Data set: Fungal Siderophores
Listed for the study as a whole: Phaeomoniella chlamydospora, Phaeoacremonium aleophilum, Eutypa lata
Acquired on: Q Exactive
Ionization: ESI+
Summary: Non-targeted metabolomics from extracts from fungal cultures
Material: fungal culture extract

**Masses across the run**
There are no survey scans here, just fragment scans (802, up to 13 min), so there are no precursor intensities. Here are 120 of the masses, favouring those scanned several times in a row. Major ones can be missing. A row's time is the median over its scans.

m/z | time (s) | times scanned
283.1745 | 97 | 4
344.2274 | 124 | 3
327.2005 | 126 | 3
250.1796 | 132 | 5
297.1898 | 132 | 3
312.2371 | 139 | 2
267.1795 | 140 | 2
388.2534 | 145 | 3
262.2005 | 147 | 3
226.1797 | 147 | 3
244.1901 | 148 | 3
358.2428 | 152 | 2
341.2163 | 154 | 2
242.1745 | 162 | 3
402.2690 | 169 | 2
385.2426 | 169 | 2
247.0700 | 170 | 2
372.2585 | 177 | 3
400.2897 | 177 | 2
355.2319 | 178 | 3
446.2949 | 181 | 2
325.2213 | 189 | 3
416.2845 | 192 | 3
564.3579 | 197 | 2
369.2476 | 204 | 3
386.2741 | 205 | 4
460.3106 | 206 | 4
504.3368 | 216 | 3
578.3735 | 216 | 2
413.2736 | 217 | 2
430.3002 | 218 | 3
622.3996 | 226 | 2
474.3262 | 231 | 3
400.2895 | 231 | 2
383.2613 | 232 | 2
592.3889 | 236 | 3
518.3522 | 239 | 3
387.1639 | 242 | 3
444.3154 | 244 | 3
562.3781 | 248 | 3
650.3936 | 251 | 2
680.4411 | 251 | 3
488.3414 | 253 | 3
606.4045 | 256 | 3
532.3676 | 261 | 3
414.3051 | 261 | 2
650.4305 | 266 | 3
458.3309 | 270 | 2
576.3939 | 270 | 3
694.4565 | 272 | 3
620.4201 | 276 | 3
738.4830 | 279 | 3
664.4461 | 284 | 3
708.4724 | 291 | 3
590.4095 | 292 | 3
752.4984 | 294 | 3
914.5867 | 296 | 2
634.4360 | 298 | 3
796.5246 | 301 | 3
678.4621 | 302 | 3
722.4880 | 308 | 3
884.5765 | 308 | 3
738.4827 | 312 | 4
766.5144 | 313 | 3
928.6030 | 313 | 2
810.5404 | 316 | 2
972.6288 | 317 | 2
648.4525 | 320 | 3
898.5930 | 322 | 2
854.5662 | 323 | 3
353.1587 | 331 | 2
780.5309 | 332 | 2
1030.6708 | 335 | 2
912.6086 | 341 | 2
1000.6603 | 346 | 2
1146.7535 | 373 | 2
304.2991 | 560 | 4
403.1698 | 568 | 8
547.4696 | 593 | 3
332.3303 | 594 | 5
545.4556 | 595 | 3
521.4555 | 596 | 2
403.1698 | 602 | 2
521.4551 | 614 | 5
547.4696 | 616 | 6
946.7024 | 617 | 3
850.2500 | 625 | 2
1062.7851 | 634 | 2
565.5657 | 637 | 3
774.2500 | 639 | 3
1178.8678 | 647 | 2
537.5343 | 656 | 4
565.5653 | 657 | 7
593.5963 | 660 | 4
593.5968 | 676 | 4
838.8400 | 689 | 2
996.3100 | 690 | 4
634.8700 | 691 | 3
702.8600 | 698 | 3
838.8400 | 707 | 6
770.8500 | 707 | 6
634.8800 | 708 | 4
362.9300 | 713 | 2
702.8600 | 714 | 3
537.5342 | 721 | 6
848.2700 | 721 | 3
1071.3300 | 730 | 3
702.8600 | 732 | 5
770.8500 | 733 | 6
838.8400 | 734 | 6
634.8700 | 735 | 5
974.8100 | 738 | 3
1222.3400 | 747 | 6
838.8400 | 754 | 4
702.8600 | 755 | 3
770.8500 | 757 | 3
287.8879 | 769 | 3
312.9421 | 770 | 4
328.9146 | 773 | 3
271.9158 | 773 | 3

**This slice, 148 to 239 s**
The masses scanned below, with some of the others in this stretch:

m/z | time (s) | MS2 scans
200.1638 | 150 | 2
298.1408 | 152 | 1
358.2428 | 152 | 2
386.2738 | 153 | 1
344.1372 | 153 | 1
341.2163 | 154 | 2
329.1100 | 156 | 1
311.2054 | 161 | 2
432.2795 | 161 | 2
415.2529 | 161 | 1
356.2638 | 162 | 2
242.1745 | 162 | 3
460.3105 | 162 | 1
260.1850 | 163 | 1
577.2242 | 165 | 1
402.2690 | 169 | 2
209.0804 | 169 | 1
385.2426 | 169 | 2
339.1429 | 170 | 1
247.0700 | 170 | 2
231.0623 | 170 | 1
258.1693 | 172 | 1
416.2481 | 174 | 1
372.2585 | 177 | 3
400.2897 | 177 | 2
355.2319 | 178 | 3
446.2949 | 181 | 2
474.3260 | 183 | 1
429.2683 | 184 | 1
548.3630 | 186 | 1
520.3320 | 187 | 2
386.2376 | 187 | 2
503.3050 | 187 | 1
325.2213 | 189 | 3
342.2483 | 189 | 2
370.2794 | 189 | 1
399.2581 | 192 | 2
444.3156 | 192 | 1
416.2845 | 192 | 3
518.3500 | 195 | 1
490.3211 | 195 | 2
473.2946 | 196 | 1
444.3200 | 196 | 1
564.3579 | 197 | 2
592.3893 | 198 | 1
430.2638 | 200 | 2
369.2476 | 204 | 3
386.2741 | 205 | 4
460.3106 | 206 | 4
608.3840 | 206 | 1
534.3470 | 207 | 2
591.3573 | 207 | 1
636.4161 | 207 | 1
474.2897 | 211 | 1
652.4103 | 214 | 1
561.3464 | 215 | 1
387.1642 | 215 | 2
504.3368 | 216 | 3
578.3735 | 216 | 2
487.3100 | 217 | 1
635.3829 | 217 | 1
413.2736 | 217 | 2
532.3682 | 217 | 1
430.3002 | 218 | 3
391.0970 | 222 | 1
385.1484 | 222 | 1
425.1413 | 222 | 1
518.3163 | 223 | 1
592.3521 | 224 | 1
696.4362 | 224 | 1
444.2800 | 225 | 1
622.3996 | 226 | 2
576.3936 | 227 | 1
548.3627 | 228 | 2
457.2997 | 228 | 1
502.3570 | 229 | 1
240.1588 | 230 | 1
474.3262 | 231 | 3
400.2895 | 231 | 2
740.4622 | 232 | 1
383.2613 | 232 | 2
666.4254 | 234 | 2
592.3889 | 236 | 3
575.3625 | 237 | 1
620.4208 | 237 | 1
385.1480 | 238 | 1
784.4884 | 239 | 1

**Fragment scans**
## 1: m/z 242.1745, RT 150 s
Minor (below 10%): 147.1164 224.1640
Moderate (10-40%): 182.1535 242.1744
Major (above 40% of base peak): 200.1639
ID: C13H24NO3+; most likely C13H23NO3 as [M+H]+. No structure assigned. Estimated probability 0.87.
Peaks: 147.1164 C11H15+; 182.1535 C11H20NO+ (loss of C2H4O2); 200.1639 C11H22NO2+ (loss of C2H2O); 224.1640 C13H22NO2+ (loss of H2O); 242.1744 C13H24NO3+ (precursor)

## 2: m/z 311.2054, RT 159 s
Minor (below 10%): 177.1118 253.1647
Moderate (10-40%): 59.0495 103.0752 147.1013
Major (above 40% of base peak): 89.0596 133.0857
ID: C14H31O7+; most likely C14H30O7 as [M+H]+. No structure assigned. Estimated probability 0.99. Likely class: Organooxygen compounds.
Chance of each structure for C14H30O7 [M+H]+: 0.08 CC(O)COC(C)COCCOCCOCCOCCO (in silico); 0.07 CC(CO)OCC(C)OCCOCCOCCOCCO (in silico); 0.03 CC(O)COCCOCCOCCOCCOCC(C)O (in silico); 0.82 other
Peaks: 59.0495 C3H7O+; 89.0596 C4H9O2+; 103.0752 C5H11O2+; 147.1013 C7H15O3+; 253.1647 C11H25O6+ (loss of C3H6O)

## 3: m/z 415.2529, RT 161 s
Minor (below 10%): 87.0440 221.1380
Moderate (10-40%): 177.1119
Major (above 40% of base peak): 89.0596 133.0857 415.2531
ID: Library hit: Nonaethylene glycol; C18H38O10; [M+H]+; OCCOCCOCCOCCOCCOCCOCCOCCOCCO. A positional isomer or stereoisomer could give the same spectrum. Class: Organooxygen compounds.
Peaks: 87.0440 C4H7O2+; 89.0596 C4H9O2+ (piece *CCOCCO); 221.1380 C10H21O5+ (piece *CCOCCOCCOCCOCCO); 415.2531 C18H39O10+ (precursor)

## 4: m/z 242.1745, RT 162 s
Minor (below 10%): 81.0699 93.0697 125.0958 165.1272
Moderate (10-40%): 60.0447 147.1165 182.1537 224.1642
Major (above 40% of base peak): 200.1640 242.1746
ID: Composition C13H24NO3+; not identified further. Estimated probability 1.00.
Peaks: 60.0447 C2H6NO+; 81.0699 C6H9+; 93.0697 C7H9+; 125.0958 C8H13O+; 147.1165 C11H15+; 165.1272 C11H17O+ (loss of C2H7NO2); 182.1537 C11H20NO+ (loss of C2H4O2); 200.1640 C11H22NO2+ (loss of C2H2O); 224.1642 C13H22NO2+ (loss of H2O); 242.1746 C13H24NO3+ (precursor)

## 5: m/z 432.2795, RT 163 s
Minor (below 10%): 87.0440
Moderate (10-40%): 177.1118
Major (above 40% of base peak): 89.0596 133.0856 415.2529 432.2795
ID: Appears at about the same time as scan 3, and the two masses fit one molecule, C18H38O10, as [M+H]+ there and [M+NH4]+ here. [M+NH4]+ of C18H38O10, probably Nonaethylene glycol, OCCOCCOCCOCCOCCOCCOCCOCCOCCO. Estimated probability 0.88. Likely class: Organooxygen compounds.
Chance of each structure for C18H38O10 [M+NH4]+: 0.88 Nonaethylene glycol, OCCOCCOCCOCCOCCOCCOCCOCCOCCO; 0.12 other
Peaks: 87.0440 C4H7O2+; 89.0596 C4H9O2+ (piece *CCOCCO); 415.2529 C18H39O10+ (loss of NH3); 432.2795 C18H42NO10+ (precursor)

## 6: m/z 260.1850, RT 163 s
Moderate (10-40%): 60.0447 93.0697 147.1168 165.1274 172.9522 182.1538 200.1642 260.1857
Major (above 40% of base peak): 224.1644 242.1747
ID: Composition C13H26NO4+; not identified further. Estimated probability 1.00.
Peaks: 60.0447 C2H6NO+; 93.0697 C7H9+; 147.1168 C11H15+; 165.1274 C11H17O+; 182.1538 C11H20NO+ (loss of C2H6O3); 200.1642 C11H22NO2+ (loss of C2H4O2); 224.1644 C13H22NO2+ (loss of 2 H2O); 242.1747 C13H24NO3+ (loss of H2O); 260.1857 C13H26NO4+ (precursor)

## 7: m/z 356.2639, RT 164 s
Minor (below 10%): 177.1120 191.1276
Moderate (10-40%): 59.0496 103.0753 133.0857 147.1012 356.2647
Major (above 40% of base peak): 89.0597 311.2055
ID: Best ion formula, uncertain: C16H38NO7+. Estimated probability 0.70. Likely class: Organooxygen compounds.
Peaks: 59.0496 C3H7O+; 89.0597 C4H9O2+; 103.0753 C5H11O2+; 147.1012 C7H15O3+; 191.1276 C9H19O4+; 311.2055 C14H31O7+ (loss of C2H7N); 356.2647 C16H38NO7+ (precursor)

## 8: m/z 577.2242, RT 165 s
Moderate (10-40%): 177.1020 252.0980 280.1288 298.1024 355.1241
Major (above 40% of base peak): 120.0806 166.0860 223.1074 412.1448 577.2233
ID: C25H33N6O10+; most likely C25H32N6O10 as [M+H]+. No structure assigned. Estimated probability 0.96. Likely class: Polypeptides.
Chance of each structure for C25H32N6O10 [M+H]+: 0.19 CC(NC(=O)C(CC(=O)O)NC(=O)C1CCC(=O)N1)C(=O)NCC(=O)NCC(=O)NC(Cc1ccccc1)C(=O)O (in silico); 0.81 other
Peaks: 120.0806 C8H10N+; 166.0860 C9H12NO2+; 223.1074 C11H15N2O3+; 252.0980 C11H14N3O4+; 280.1288 C13H18N3O4+; 298.1024 C12H16N3O6+; 355.1241 C14H19N4O7+; 412.1448 C16H22N5O8+; 577.2233 C25H33N6O10+ (precursor)

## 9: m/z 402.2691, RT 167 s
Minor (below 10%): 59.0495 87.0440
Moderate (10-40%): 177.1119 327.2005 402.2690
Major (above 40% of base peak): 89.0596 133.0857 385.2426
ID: C17H40NO9+; most likely C17H36O9 as [M+NH4]+. No structure assigned. Estimated probability 0.94. Likely class: Organooxygen compounds.
Chance of each structure for C17H36O9 [M+NH4]+: 0.23 COCCOCCOCCOCCOCCOCCOCCOCCO; 0.06 OCCOCCOCCOCCCOCCOCCOCCOCCO (in silico); 0.03 OCCOCCOCCCOCCOCCOCCOCCOCCO (in silico); 0.68 other
Peaks: 59.0495 C3H7O+; 87.0440 C4H7O2+; 89.0596 C4H9O2+; 327.2005 C14H31O8+ (loss of C3H9NO); 385.2426 C17H37O9+ (loss of NH3); 402.2690 C17H40NO9+ (precursor)

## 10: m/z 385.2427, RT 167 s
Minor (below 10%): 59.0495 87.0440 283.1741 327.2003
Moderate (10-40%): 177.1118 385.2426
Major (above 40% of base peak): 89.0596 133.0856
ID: Elutes with scan 9, and together they fit one molecule, C17H36O9, as [M+NH4]+ there and [M+H]+ here. That would make the ion C17H37O9+.
Chance of each structure for C17H36O9 [M+H]+: 0.15 COCCOCCOCCOCCOCCOCCOCCOCCO; 0.08 CC(CO)OCCOCCOCCOCCOCCOCCOCCO (in silico); 0.05 CC(O)COCCOCCOCCOCCOCCOCCOCCO; 0.03 OCCCOCCOCCOCCOCCOCCOCCOCCO (in silico); 0.69 other
Peaks: 59.0495 C3H7O+; 87.0440 C4H7O2+; 89.0596 C4H9O2+; 283.1741 C12H27O7+; 327.2003 C14H31O8+ (loss of C3H6O); 385.2426 C17H37O9+ (precursor)

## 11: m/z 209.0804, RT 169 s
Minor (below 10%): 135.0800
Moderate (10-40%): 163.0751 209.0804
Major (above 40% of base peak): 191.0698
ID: C11H13O4+; most likely C11H12O4 as [M+H]+. No structure assigned. Estimated probability 0.94.
Peaks: 135.0800 C9H11O+ (loss of C2H2O3); 163.0751 C10H11O2+ (loss of CH2O2); 191.0698 C11H11O3+ (loss of H2O); 209.0804 C11H13O4+ (precursor)

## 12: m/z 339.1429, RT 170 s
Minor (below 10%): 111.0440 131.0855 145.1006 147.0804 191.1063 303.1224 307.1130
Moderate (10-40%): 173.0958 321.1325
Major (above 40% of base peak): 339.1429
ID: C17H23O7+; most likely C17H22O7 as [M+H]+. No structure assigned. Estimated probability 0.84.
Peaks: 111.0440 C6H7O2+; 131.0855 C10H11+; 145.1006 C11H13+; 147.0804 C10H11O+; 173.0958 C12H13O+; 191.1063 C12H15O2+; 303.1224 C17H19O5+ (loss of 2 H2O); 321.1325 C17H21O6+ (loss of H2O); 339.1429 C17H23O7+ (precursor)

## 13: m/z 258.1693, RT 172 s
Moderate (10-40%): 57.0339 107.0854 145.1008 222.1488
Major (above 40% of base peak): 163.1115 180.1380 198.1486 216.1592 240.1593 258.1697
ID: Composition C13H24NO4+; not identified further. Estimated probability 0.99.
Peaks: 57.0339 C3H5O+; 107.0854 C8H11+; 145.1008 C11H13+; 163.1115 C11H15O+; 180.1380 C11H18NO+ (loss of C2H6O3); 198.1486 C11H20NO2+ (loss of C2H4O2); 216.1592 C11H22NO3+ (loss of C2H2O); 222.1488 C13H20NO2+ (loss of 2 H2O); 240.1593 C13H22NO3+ (loss of H2O); 258.1697 C13H24NO4+ (precursor)

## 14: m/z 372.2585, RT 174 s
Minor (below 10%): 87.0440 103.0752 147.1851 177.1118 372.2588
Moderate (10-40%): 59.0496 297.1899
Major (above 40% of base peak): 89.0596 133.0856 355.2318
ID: C16H38NO8+; most likely C16H34O8 as [M+NH4]+. No structure assigned. Estimated probability 0.92. Likely class: Organooxygen compounds. A better scan would help confirm this.
Chance of each structure for C16H34O8 [M+NH4]+: 0.07 COCCOCCOCCOCCOCCOCCOCCOC; 0.05 CC(O)COC(C)COCCOCCOCCOCCOCCO (in silico); 0.03 OCCCOCCOCCOCCOCCOCCOCCCO; 0.85 other
Peaks: 59.0496 C3H7O+; 87.0440 C4H7O2+; 89.0596 C4H9O2+; 103.0752 C5H11O2+; 297.1899 C13H29O7+ (loss of C3H9NO); 355.2318 C16H35O8+ (loss of NH3); 372.2588 C16H38NO8+ (precursor)

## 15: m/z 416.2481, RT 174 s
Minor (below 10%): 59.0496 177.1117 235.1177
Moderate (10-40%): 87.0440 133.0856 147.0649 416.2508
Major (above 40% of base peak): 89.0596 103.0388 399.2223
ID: C17H38NO10+; most likely C17H34O10 as [M+NH4]+. No structure assigned. Estimated probability 0.93.
Chance of each structure for C17H34O10 [M+NH4]+: 0.37 COC(=O)COCCOCCOCCOCCOCCOCCOCCO; 0.07 O=C(O)CCOCCOCCOCCOCCOCCOCCOCCO; 0.56 other
Peaks: 59.0496 C3H7O+; 87.0440 C4H7O2+; 89.0596 C4H9O2+; 103.0388 C4H7O3+; 147.0649 C6H11O4+; 399.2223 C17H35O10+ (loss of NH3); 416.2508 C17H38NO10+ (precursor)

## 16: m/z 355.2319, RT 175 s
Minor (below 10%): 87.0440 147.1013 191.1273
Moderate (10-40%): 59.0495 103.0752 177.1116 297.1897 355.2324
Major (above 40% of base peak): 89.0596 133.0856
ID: Comes out with scan 14, and the two masses fit one molecule, C16H34O8, as [M+NH4]+ there and [M+H]+ here. That would make the ion C16H35O8+.
Chance of each structure for C16H34O8 [M+H]+: 0.23 COCCOCCOCCOCCOCCOCCOCCOC; 0.05 COCCOCCOCCOCCOCCOCCOCCCO; 0.72 other
Peaks: 59.0495 C3H7O+; 87.0440 C4H7O2+; 89.0596 C4H9O2+; 103.0752 C5H11O2+; 147.1013 C7H15O3+; 191.1273 C9H19O4+; 297.1897 C13H29O7+ (loss of C3H6O); 355.2324 C16H35O8+ (precursor)

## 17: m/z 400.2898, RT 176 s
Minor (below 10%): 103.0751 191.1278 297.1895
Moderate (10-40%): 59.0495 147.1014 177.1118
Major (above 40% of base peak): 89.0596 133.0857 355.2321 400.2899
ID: Best ion formula, uncertain: C18H42NO8+. Estimated probability 0.51.
Peaks: 59.0495 C3H7O+; 89.0596 C4H9O2+; 103.0751 C5H11O2+; 147.1014 C7H15O3+; 191.1278 C9H19O4+; 297.1895 C13H29O7+; 355.2321 C16H35O8+ (loss of C2H7N); 400.2899 C18H42NO8+ (precursor)

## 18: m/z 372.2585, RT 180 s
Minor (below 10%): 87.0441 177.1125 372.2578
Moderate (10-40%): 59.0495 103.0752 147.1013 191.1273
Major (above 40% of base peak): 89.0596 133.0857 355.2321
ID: C16H38NO8+; most likely C16H34O8 as [M+NH4]+. No structure assigned. Estimated probability 0.99. Likely class: Organooxygen compounds.
Chance of each structure for C16H34O8 [M+NH4]+: 0.08 COCCOCCOCCOCCOCCOCCOCCOC; 0.06 CC(O)COC(C)COCCOCCOCCOCCOCCO (in silico); 0.04 OCCCOCCOCCOCCOCCOCCOCCCO; 0.82 other
Peaks: 59.0495 C3H7O+; 87.0441 C4H7O2+; 89.0596 C4H9O2+; 103.0752 C5H11O2+; 147.1013 C7H15O3+; 191.1273 C9H19O4+; 355.2321 C16H35O8+ (loss of NH3); 372.2578 C16H38NO8+ (precursor)

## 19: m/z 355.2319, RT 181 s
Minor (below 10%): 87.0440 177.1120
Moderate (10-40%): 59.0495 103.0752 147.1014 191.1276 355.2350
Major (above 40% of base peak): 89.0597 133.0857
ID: Appears at about the same time as scan 14, and the two masses fit one molecule, C16H34O8, as [M+NH4]+ there and [M+H]+ here. That would make the ion C16H35O8+.
Chance of each structure for C16H34O8 [M+H]+: 0.23 COCCOCCOCCOCCOCCOCCOCCOC; 0.05 COCCOCCOCCOCCOCCOCCOCCCO; 0.72 other
Peaks: 59.0495 C3H7O+; 87.0440 C4H7O2+; 89.0597 C4H9O2+; 103.0752 C5H11O2+; 147.1014 C7H15O3+; 191.1276 C9H19O4+; 355.2350 C16H35O8+ (precursor)

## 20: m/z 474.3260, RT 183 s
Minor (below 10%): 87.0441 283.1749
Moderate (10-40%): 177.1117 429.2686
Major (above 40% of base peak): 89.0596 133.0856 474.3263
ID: C21H48NO10+; most likely C21H44O10 as [M+NH4]+. No structure assigned. Estimated probability 0.92. Likely class: Organooxygen compounds.
Chance of each structure for C21H44O10 [M+NH4]+: 0.10 CCCOCCOCCOCCOCCOCCOCCOCCOCCOCCO; 0.08 CC(O)COC(C)COC(C)COCCOCCOCCOCCOCCOCCO (in silico); 0.07 CC(CO)OCC(C)OCC(C)OCCOCCOCCOCCOCCOCCO (in silico); 0.03 CC(C)OCCOCCOCCOCCOCCOCCOCCOCCOCCO; 0.72 other
Peaks: 87.0441 C4H7O2+; 89.0596 C4H9O2+; 283.1749 C12H27O7+; 429.2686 C19H41O10+ (loss of C2H7N); 474.3263 C21H48NO10+ (precursor)

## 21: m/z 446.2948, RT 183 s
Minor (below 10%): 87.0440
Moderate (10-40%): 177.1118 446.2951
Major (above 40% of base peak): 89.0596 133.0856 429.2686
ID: C19H44NO10+; most likely C19H40O10 as [M+NH4]+. No structure assigned. Estimated probability 0.99. Likely class: Organooxygen compounds.
Chance of each structure for C19H40O10 [M+NH4]+: 0.27 CC(O)COCCOCCOCCOCCOCCOCCOCCOCCO; 0.09 CC(CO)OCCOCCOCCOCCOCCOCCOCCOCCO (in silico); 0.07 nonaethylene glycol monomethyl ether, COCCOCCOCCOCCOCCOCCOCCOCCOCCO; 0.04 OCCCOCCOCCOCCOCCOCCOCCOCCOCCO (in silico); 0.53 other
Peaks: 87.0440 C4H7O2+; 89.0596 C4H9O2+; 429.2686 C19H41O10+ (loss of NH3); 446.2951 C19H44NO10+ (precursor)

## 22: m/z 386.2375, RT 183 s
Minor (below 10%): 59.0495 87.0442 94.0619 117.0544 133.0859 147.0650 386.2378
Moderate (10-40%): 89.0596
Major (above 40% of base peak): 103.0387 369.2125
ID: C16H36NO9+; most likely C16H32O9 as [M+NH4]+. No structure assigned. Estimated probability 0.99.
Peaks: 59.0495 C3H7O+; 87.0442 C4H7O2+; 89.0596 C4H9O2+; 103.0387 C4H7O3+; 117.0544 C5H9O3+; 147.0650 C6H11O4+; 369.2125 C16H33O9+ (loss of NH3); 386.2378 C16H36NO9+ (precursor)

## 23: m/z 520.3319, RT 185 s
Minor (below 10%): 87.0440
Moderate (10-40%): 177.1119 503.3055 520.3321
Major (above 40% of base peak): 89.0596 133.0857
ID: Neutral formula C22H46O12 ([M+NH4]+); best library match undecaethylene glycol, SMILES OCCOCCOCCOCCOCCOCCOCCOCCOCCOCCOCCO. Regioisomers cannot be ruled out by MS2. Compound class: Organooxygen compounds.
Peaks: 87.0440 C4H7O2+; 89.0596 C4H9O2+ (piece *CCOCCO); 503.3055 C22H47O12+ (loss of NH3); 520.3321 C22H50NO12+ (precursor)

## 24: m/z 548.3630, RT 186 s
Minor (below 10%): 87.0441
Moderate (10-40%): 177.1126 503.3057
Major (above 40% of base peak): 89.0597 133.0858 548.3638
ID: C24H54NO12+; most likely C24H50O12 as [M+NH4]+. No structure assigned. Estimated probability 0.93. Likely class: Organooxygen compounds.
Chance of each structure for C24H50O12 [M+NH4]+: 0.13 CCOCCOCCOCCOCCOCCOCCOCCOCCOCCOCCOCCO (in silico); 0.87 other
Peaks: 87.0441 C4H7O2+; 89.0597 C4H9O2+; 503.3057 C22H47O12+ (loss of C2H7N); 548.3638 C24H54NO12+ (precursor)

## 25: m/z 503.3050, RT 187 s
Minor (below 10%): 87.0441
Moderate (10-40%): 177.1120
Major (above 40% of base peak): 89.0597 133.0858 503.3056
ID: Comes out with scan 23, and the two masses fit one molecule, C22H46O12, as [M+NH4]+ there and [M+H]+ here. undecaethylene glycol, C22H46O12, [M+H]+, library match (level 2). SMILES OCCOCCOCCOCCOCCOCCOCCOCCOCCOCCOCCO. Class: Organooxygen compounds.
Peaks: 87.0441 C4H7O2+; 89.0597 C4H9O2+ (piece *CCOCCO); 503.3056 C22H47O12+ (precursor)

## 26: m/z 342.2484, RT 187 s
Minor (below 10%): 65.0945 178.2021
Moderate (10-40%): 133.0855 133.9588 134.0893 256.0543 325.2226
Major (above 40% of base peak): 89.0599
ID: Best ion formula, uncertain: C15H36NO7+. This ion alone may not settle the call. Estimated probability 0.84.
Peaks: 89.0599 C4H9O2+; 325.2226 C15H33O7+ (loss of NH3)

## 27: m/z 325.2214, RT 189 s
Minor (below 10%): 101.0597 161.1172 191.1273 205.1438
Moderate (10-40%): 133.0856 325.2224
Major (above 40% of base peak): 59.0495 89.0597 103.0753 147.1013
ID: Composition C15H33O7+; not identified further. Estimated probability 0.99. Likely class: Organooxygen compounds.
Peaks: 59.0495 C3H7O+; 89.0597 C4H9O2+; 101.0597 C5H9O2+; 103.0753 C5H11O2+; 147.1013 C7H15O3+; 161.1172 C8H17O3+; 191.1273 C9H19O4+; 205.1438 C10H21O4+; 325.2224 C15H33O7+ (precursor)

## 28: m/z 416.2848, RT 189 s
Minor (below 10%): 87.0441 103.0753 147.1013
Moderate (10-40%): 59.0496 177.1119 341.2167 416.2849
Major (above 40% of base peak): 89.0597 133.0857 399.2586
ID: C18H42NO9+; most likely C18H38O9 as [M+NH4]+. No structure assigned. Estimated probability 0.97. Likely class: Organooxygen compounds.
Chance of each structure for C18H38O9 [M+NH4]+: 0.13 CC(O)COC(C)COCCOCCOCCOCCOCCOCCO (in silico); 0.05 COCCOCCOCCOCCOCCOCCOCCOCCCO; 0.05 COCCOCCOCCOCCOCCOCCOCCOCCOC; 0.03 CC(CO)OCC(C)OCCOCCOCCOCCOCCOCCO (in silico); 0.74 other
Peaks: 59.0496 C3H7O+; 87.0441 C4H7O2+; 89.0597 C4H9O2+; 103.0753 C5H11O2+; 147.1013 C7H15O3+; 341.2167 C15H33O8+ (loss of C3H9NO); 399.2586 C18H39O9+ (loss of NH3); 416.2849 C18H42NO9+ (precursor)

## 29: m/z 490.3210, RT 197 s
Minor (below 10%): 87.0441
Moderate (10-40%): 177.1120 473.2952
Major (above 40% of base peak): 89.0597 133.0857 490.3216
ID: [M+NH4]+ of C21H44O11, probably COCCOCCOCCOCCOCCOCCOCCOCCOCCOCCO. Estimated probability 0.72. Likely class: Organooxygen compounds.
Chance of each structure for C21H44O11 [M+NH4]+: 0.72 COCCOCCOCCOCCOCCOCCOCCOCCOCCOCCO; 0.28 other
Peaks: 87.0441 C4H7O2+; 89.0597 C4H9O2+; 473.2952 C21H45O11+ (loss of NH3); 490.3216 C21H48NO11+ (precursor)

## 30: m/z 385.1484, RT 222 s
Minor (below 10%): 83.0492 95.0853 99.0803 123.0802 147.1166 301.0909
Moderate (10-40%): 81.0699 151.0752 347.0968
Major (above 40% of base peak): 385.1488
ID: Best ion formula, uncertain: C18H25O9+. Estimated probability 0.77.
Peaks: 81.0699 C6H9+; 83.0492 C5H7O+; 95.0853 C7H11+; 99.0803 C6H11O+; 123.0802 C8H11O+; 147.1166 C11H15+; 151.0752 C9H11O2+; 301.0909 C13H17O8+ (loss of C5H8O); 385.1488 C18H25O9+ (precursor)

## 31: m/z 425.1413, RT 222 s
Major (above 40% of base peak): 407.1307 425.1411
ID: C18H26NaO10+; most likely C18H26O10 as [M+Na]+. No structure assigned. Estimated probability 0.85.
Peaks: 407.1307 C18H24NaO9+ (loss of H2O); 425.1411 C18H26NaO10+ (precursor)

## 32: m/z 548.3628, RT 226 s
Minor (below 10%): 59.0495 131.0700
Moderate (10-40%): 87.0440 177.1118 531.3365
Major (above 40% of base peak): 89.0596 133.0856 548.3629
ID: C24H54NO12+; most likely C24H50O12 as [M+NH4]+. No structure assigned. Estimated probability 0.93. Likely class: Organooxygen compounds.
Chance of each structure for C24H50O12 [M+NH4]+: 0.13 CCOCCOCCOCCOCCOCCOCCOCCOCCOCCOCCOCCO (in silico); 0.87 other
Peaks: 59.0495 C3H7O+; 87.0440 C4H7O2+; 89.0596 C4H9O2+; 131.0700 C6H11O3+; 531.3365 C24H51O12+ (loss of NH3); 548.3629 C24H54NO12+ (precursor)

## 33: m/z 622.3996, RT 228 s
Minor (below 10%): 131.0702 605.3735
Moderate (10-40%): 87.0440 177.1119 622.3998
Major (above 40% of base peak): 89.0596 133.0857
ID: C27H60NO14+; most likely C27H56O14 as [M+NH4]+. No structure assigned. Estimated probability 0.95. Likely class: Organooxygen compounds.
Peaks: 87.0440 C4H7O2+; 89.0596 C4H9O2+; 131.0702 C6H11O3+; 605.3735 C27H57O14+ (loss of NH3); 622.3998 C27H60NO14+ (precursor)

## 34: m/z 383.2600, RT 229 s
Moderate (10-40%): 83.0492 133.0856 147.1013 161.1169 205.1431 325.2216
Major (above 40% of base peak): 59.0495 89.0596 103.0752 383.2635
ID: Small ions: 161.1169 C8H17O3+, 147.1013 C7H15O3+, 103.0752 C5H11O2+, 89.0596 C4H9O2+, 83.0492 C5H7O+, 59.0495 C3H7O+. Possible markers: 89.0596 (polyethylene glycol unit).

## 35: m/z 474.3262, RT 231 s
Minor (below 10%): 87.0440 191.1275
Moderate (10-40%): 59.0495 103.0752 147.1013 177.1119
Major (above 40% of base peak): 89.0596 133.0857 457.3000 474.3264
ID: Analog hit: undecaethylene glycol | OCCOCCOCCOCCOCCOCCOCCOCCOCCOCCOCCO | [M+NH4]+ | delta -46.0055 | -CH2O2. Likely C21H44O10, observed as [M+NH4]+. Treat the relationship as a lead only.
Peaks: 87.0440 C4H7O2+; 89.0596 C4H9O2+; 457.3000 C21H45O10+ (loss of NH3); 474.3264 C21H48NO10+ (precursor)

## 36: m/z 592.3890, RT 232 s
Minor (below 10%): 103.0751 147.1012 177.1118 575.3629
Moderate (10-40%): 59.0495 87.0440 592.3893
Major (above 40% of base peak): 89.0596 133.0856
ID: C26H58NO13+; most likely C26H54O13 as [M+NH4]+. No structure assigned. Estimated probability 0.75. Likely class: Organooxygen compounds.
Peaks: 59.0495 C3H7O+; 87.0440 C4H7O2+; 89.0596 C4H9O2+; 103.0751 C5H11O2+; 147.1012 C7H15O3+; 575.3629 C26H55O13+ (loss of NH3); 592.3893 C26H58NO13+ (precursor)

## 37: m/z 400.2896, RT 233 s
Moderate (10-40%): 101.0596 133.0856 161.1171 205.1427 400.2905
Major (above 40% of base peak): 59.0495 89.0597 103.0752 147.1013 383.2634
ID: C18H42NO8+; most likely C18H38O8 as [M+NH4]+. No structure assigned. Estimated probability 0.98. Likely class: Organooxygen compounds.
Peaks: 59.0495 C3H7O+; 89.0597 C4H9O2+; 101.0596 C5H9O2+; 103.0752 C5H11O2+; 147.1013 C7H15O3+; 161.1171 C8H17O3+; 205.1427 C10H21O4+; 383.2634 C18H39O8+ (loss of NH3); 400.2905 C18H42NO8+ (precursor)

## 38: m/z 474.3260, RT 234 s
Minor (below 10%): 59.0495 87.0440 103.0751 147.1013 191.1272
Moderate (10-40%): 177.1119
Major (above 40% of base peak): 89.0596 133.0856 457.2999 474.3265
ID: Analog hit: undecaethylene glycol | OCCOCCOCCOCCOCCOCCOCCOCCOCCOCCOCCO | [M+NH4]+ | delta -46.0055 | -CH2O2. So [M+NH4]+ of C21H44O10. The link is tentative.
Peaks: 87.0440 C4H7O2+; 89.0596 C4H9O2+; 457.2999 C21H45O10+ (loss of NH3); 474.3265 C21H48NO10+ (precursor)

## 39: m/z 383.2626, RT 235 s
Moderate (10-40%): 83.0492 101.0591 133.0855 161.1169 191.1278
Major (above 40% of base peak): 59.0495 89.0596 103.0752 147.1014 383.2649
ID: C18H39O8+; most likely C18H38O8 as [M+H]+. No structure assigned. Estimated probability 0.96. Likely class: Organooxygen compounds.
Peaks: 59.0495 C3H7O+; 83.0492 C5H7O+; 89.0596 C4H9O2+; 101.0591 C5H9O2+; 103.0752 C5H11O2+; 147.1014 C7H15O3+; 161.1169 C8H17O3+; 191.1278 C9H19O4+; 383.2649 C18H39O8+ (precursor)

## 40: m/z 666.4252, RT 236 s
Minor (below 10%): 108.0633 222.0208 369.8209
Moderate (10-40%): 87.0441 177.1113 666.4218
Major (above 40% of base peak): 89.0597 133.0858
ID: C29H64NO15+; most likely C29H60O15 as [M+NH4]+. No structure assigned. Estimated probability 0.82. Likely class: Organooxygen compounds.
Chance of each structure for C29H60O15 [M+NH4]+: 0.16 COCCOCCOCCOCCOCCOCCOCCOCCOCCOCCOCCOCCOCCOCCO; 0.06 OCCOCCOCCOCCOCCOCCOCCCOCCOCCOCCOCCOCCOCCOCCO (in silico); 0.78 other
Peaks: 87.0441 C4H7O2+; 89.0597 C4H9O2+; 666.4218 C29H64NO15+ (precursor)

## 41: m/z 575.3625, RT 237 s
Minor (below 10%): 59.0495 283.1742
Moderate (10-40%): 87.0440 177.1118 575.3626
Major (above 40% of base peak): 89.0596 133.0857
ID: Appears at about the same time as scan 36, and together they fit one molecule, C26H54O13, as [M+NH4]+ there and [M+H]+ here. [M+H]+ of C26H54O13; a weak lead is OCCOCCOCCOCCOCCOCCCCOCCOCCOCCOCCOCCOCCO or something close to it. Estimated probability 0.51. Likely class: Organooxygen compounds.
Peaks: 59.0495 C3H7O+; 87.0440 C4H7O2+; 89.0596 C4H9O2+; 283.1742 C12H27O7+; 575.3626 C26H55O13+ (precursor)

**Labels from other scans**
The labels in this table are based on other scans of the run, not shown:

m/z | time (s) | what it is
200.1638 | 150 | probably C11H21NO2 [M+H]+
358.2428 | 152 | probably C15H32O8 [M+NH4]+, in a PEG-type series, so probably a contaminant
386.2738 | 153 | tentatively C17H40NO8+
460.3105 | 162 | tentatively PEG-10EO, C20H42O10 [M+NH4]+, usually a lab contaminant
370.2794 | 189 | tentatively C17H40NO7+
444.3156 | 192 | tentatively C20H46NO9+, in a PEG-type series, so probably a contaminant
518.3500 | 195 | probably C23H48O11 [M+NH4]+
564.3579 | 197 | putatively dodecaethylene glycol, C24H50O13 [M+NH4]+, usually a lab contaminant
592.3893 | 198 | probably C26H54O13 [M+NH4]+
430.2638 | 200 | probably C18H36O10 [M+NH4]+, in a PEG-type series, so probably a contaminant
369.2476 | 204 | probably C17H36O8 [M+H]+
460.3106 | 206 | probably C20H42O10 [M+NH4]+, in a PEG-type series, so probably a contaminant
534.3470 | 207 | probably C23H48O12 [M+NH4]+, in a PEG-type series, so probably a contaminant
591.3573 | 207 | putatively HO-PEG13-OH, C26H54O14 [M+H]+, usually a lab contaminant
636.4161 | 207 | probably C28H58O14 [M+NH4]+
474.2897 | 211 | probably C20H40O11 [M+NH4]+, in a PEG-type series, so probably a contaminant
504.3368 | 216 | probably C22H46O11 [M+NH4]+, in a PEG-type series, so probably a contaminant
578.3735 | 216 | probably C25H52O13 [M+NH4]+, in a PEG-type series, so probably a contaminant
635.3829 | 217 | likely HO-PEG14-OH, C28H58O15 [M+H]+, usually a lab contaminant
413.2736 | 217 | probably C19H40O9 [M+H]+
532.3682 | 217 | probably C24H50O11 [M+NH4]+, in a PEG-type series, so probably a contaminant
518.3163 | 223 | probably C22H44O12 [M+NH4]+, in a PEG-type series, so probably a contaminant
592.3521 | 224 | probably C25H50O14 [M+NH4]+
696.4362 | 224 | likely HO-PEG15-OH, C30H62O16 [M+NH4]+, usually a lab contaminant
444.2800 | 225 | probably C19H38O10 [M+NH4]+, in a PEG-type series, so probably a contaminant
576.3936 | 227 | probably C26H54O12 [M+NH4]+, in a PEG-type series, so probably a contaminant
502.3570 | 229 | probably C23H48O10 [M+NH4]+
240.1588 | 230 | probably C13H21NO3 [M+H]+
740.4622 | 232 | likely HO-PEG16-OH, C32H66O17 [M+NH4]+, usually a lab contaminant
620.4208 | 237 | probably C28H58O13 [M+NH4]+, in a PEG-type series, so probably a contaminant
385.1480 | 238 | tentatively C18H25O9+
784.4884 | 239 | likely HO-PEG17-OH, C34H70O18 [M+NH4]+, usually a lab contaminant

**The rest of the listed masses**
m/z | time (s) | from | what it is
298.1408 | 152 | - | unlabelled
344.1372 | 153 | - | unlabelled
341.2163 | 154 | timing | probably [M+H]+ of the molecule that gives 358.2428 (C15H32O8), in a PEG-type series, so probably a contaminant
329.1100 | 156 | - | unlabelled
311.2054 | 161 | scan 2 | probably C14H30O7 [M+H]+, in a PEG-type series, so probably a contaminant
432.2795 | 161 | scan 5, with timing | probably [M+NH4]+ of the molecule that gives 415.2529 (putatively Nonaethylene glycol), usually a lab contaminant
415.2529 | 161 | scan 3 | putatively Nonaethylene glycol, C18H38O10 [M+H]+, usually a lab contaminant
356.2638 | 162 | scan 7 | tentatively C16H38NO7+, in a PEG-type series, so probably a contaminant
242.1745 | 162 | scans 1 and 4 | probably C13H23NO3 [M+H]+
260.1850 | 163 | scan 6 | C13H26NO4+
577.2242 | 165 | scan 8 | probably C25H32N6O10 [M+H]+
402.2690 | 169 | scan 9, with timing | probably [M+NH4]+ of the molecule that gives 385.2426 (C17H36O9), in a PEG-type series, so probably a contaminant
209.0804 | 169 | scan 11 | probably C11H12O4 [M+H]+
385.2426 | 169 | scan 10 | probably C17H36O9 [M+H]+, in a PEG-type series, so probably a contaminant
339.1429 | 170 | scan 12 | probably C17H22O7 [M+H]+
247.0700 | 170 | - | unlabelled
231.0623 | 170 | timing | probably [M+Na]+ of the molecule that gives 209.0804 (C11H12O4)
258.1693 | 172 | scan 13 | C13H24NO4+
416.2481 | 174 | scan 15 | probably C17H34O10 [M+NH4]+
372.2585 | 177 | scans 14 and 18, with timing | probably [M+NH4]+ of the molecule that gives 355.2319 (C16H34O8), in a PEG-type series, so probably a contaminant
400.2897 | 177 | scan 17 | tentatively C18H42NO8+, in a PEG-type series, so probably a contaminant
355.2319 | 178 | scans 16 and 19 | probably C16H34O8 [M+H]+, in a PEG-type series, so probably a contaminant
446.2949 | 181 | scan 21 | probably C19H40O10 [M+NH4]+, in a PEG-type series, so probably a contaminant
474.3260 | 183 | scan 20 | probably C21H44O10 [M+NH4]+
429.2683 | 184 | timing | probably [M+H]+ of the molecule that gives 446.2949 (C19H40O10), in a PEG-type series, so probably a contaminant
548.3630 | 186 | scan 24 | probably C24H50O12 [M+NH4]+
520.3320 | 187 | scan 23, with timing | probably [M+NH4]+ of the molecule that gives 503.3050 (putatively undecaethylene glycol), usually a lab contaminant
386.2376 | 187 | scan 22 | probably C16H32O9 [M+NH4]+, in a PEG-type series, so probably a contaminant
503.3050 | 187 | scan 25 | putatively undecaethylene glycol, C22H46O12 [M+H]+, usually a lab contaminant
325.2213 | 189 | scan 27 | C15H33O7+
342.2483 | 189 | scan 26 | tentatively C15H36NO7+, in a PEG-type series, so probably a contaminant
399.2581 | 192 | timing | probably [M+H]+ of the molecule that gives 416.2845 (C18H38O9), in a PEG-type series, so probably a contaminant
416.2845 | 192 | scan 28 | probably C18H38O9 [M+NH4]+, in a PEG-type series, so probably a contaminant
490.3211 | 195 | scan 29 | likely COCCOCCOCCOCCOCCOCCOCCOCCOCCOCCO, C21H44O11 [M+NH4]+, usually a lab contaminant
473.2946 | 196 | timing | probably [M+H]+ of the molecule that gives 490.3211 (likely COCCOCCOCCOCCOCCOCCOCCOCCOCCOCCO), usually a lab contaminant
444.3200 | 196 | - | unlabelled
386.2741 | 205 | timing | probably [M+NH4]+ of the molecule that gives 369.2476 (C17H36O8)
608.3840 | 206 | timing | probably [M+NH4]+ of the molecule that gives 591.3573 (putatively HO-PEG13-OH), usually a lab contaminant
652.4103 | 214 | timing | probably [M+NH4]+ of the molecule that gives 635.3829 (likely HO-PEG14-OH), usually a lab contaminant
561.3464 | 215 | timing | probably [M+H]+ of the molecule that gives 578.3735 (C25H52O13), in a PEG-type series, so probably a contaminant
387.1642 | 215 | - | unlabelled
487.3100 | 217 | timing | probably [M+H]+ of the molecule that gives 504.3368 (C22H46O11), in a PEG-type series, so probably a contaminant
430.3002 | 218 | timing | probably [M+NH4]+ of the molecule that gives 413.2736 (C19H40O9)
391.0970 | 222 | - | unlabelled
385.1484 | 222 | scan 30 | tentatively C18H25O9+
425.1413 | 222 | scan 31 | probably C18H26O10 [M+Na]+
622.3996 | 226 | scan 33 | probably C27H56O14 [M+NH4]+, in a PEG-type series, so probably a contaminant
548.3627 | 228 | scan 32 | probably C24H50O12 [M+NH4]+, in a PEG-type series, so probably a contaminant
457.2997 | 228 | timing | probably [M+H]+ of the molecule that gives 474.3262 (C21H44O10), in a PEG-type series, so probably a contaminant
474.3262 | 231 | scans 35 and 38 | probably C21H44O10 [M+NH4]+, in a PEG-type series, so probably a contaminant
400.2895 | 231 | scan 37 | probably C18H38O8 [M+NH4]+, in a PEG-type series, so probably a contaminant
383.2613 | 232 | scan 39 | probably C18H38O8 [M+H]+
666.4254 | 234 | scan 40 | probably C29H60O15 [M+NH4]+, in a PEG-type series, so probably a contaminant
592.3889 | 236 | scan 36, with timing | probably [M+NH4]+ of the molecule that gives 575.3625 (tentatively OCCOCCOCCOCCOCCOCCCCOCCOCCOCCOCCOCCOCCO or an isomer), usually a lab contaminant
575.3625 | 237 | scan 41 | tentatively OCCOCCOCCOCCOCCOCCCCOCCOCCOCCOCCOCCOCCO or an isomer, C26H54O13 [M+H]+, usually a lab contaminant

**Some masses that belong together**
- At 152 s, 2 masses probably come from one molecule, C15H32O8, in a PEG-type series, so probably a contaminant: 358.2428 [M+NH4]+ and 341.2163 [M+H]+.
- At 161 s, 2 masses probably come from one molecule, putatively Nonaethylene glycol (C18H38O10), usually a lab contaminant: 415.2529 [M+H]+ and 432.2795 [M+NH4]+.
- At 169 s, 2 masses probably come from one molecule, C11H12O4: 209.0804 [M+H]+ and 231.0623 [M+Na]+.
- At 169 s, 2 masses probably come from one molecule, C17H36O9, in a PEG-type series, so probably a contaminant: 385.2426 [M+H]+ and 402.2690 [M+NH4]+.
- At 178 s, 2 masses probably come from one molecule, C16H34O8, in a PEG-type series, so probably a contaminant: 355.2319 [M+H]+ and 372.2585 [M+NH4]+.
- At 181 s, 2 masses probably come from one molecule, C19H40O10, in a PEG-type series, so probably a contaminant: 446.2949 [M+NH4]+ and 429.2683 [M+H]+.
- At 187 s, 2 masses probably come from one molecule, putatively undecaethylene glycol (C22H46O12), usually a lab contaminant: 503.3050 [M+H]+ and 520.3320 [M+NH4]+.
- At 192 s, 2 masses probably come from one molecule, C18H38O9, in a PEG-type series, so probably a contaminant: 416.2845 [M+NH4]+ and 399.2581 [M+H]+.
- At 195 s, 2 masses probably come from one molecule, likely COCCOCCOCCOCCOCCOCCOCCOCCOCCOCCO (C21H44O11), usually a lab contaminant: 490.3211 [M+NH4]+ and 473.2946 [M+H]+.
- At 204 s, 2 masses probably come from one molecule, C17H36O8: 369.2476 [M+H]+ and 386.2741 [M+NH4]+.
- At 207 s, 2 masses probably come from one molecule, putatively HO-PEG13-OH (C26H54O14), usually a lab contaminant: 591.3573 [M+H]+ and 608.3840 [M+NH4]+.
- At 216 s, 2 masses probably come from one molecule, C22H46O11, in a PEG-type series, so probably a contaminant: 504.3368 [M+NH4]+ and 487.3100 [M+H]+.
- At 216 s, 2 masses probably come from one molecule, C25H52O13, in a PEG-type series, so probably a contaminant: 578.3735 [M+NH4]+ and 561.3464 [M+H]+.
- At 217 s, 2 masses probably come from one molecule, likely HO-PEG14-OH (C28H58O15), usually a lab contaminant: 635.3829 [M+H]+ and 652.4103 [M+NH4]+.
- At 217 s, 2 masses probably come from one molecule, C19H40O9: 413.2736 [M+H]+ and 430.3002 [M+NH4]+.
- At 231 s, 2 masses probably come from one molecule, C21H44O10, in a PEG-type series, so probably a contaminant: 474.3262 [M+NH4]+ and 457.2997 [M+H]+.
- At 237 s, 2 masses probably come from one molecule, tentatively OCCOCCOCCOCCOCCOCCCCOCCOCCOCCOCCOCCOCCO or an isomer (C26H54O13), usually a lab contaminant: 575.3625 [M+H]+ and 592.3889 [M+NH4]+.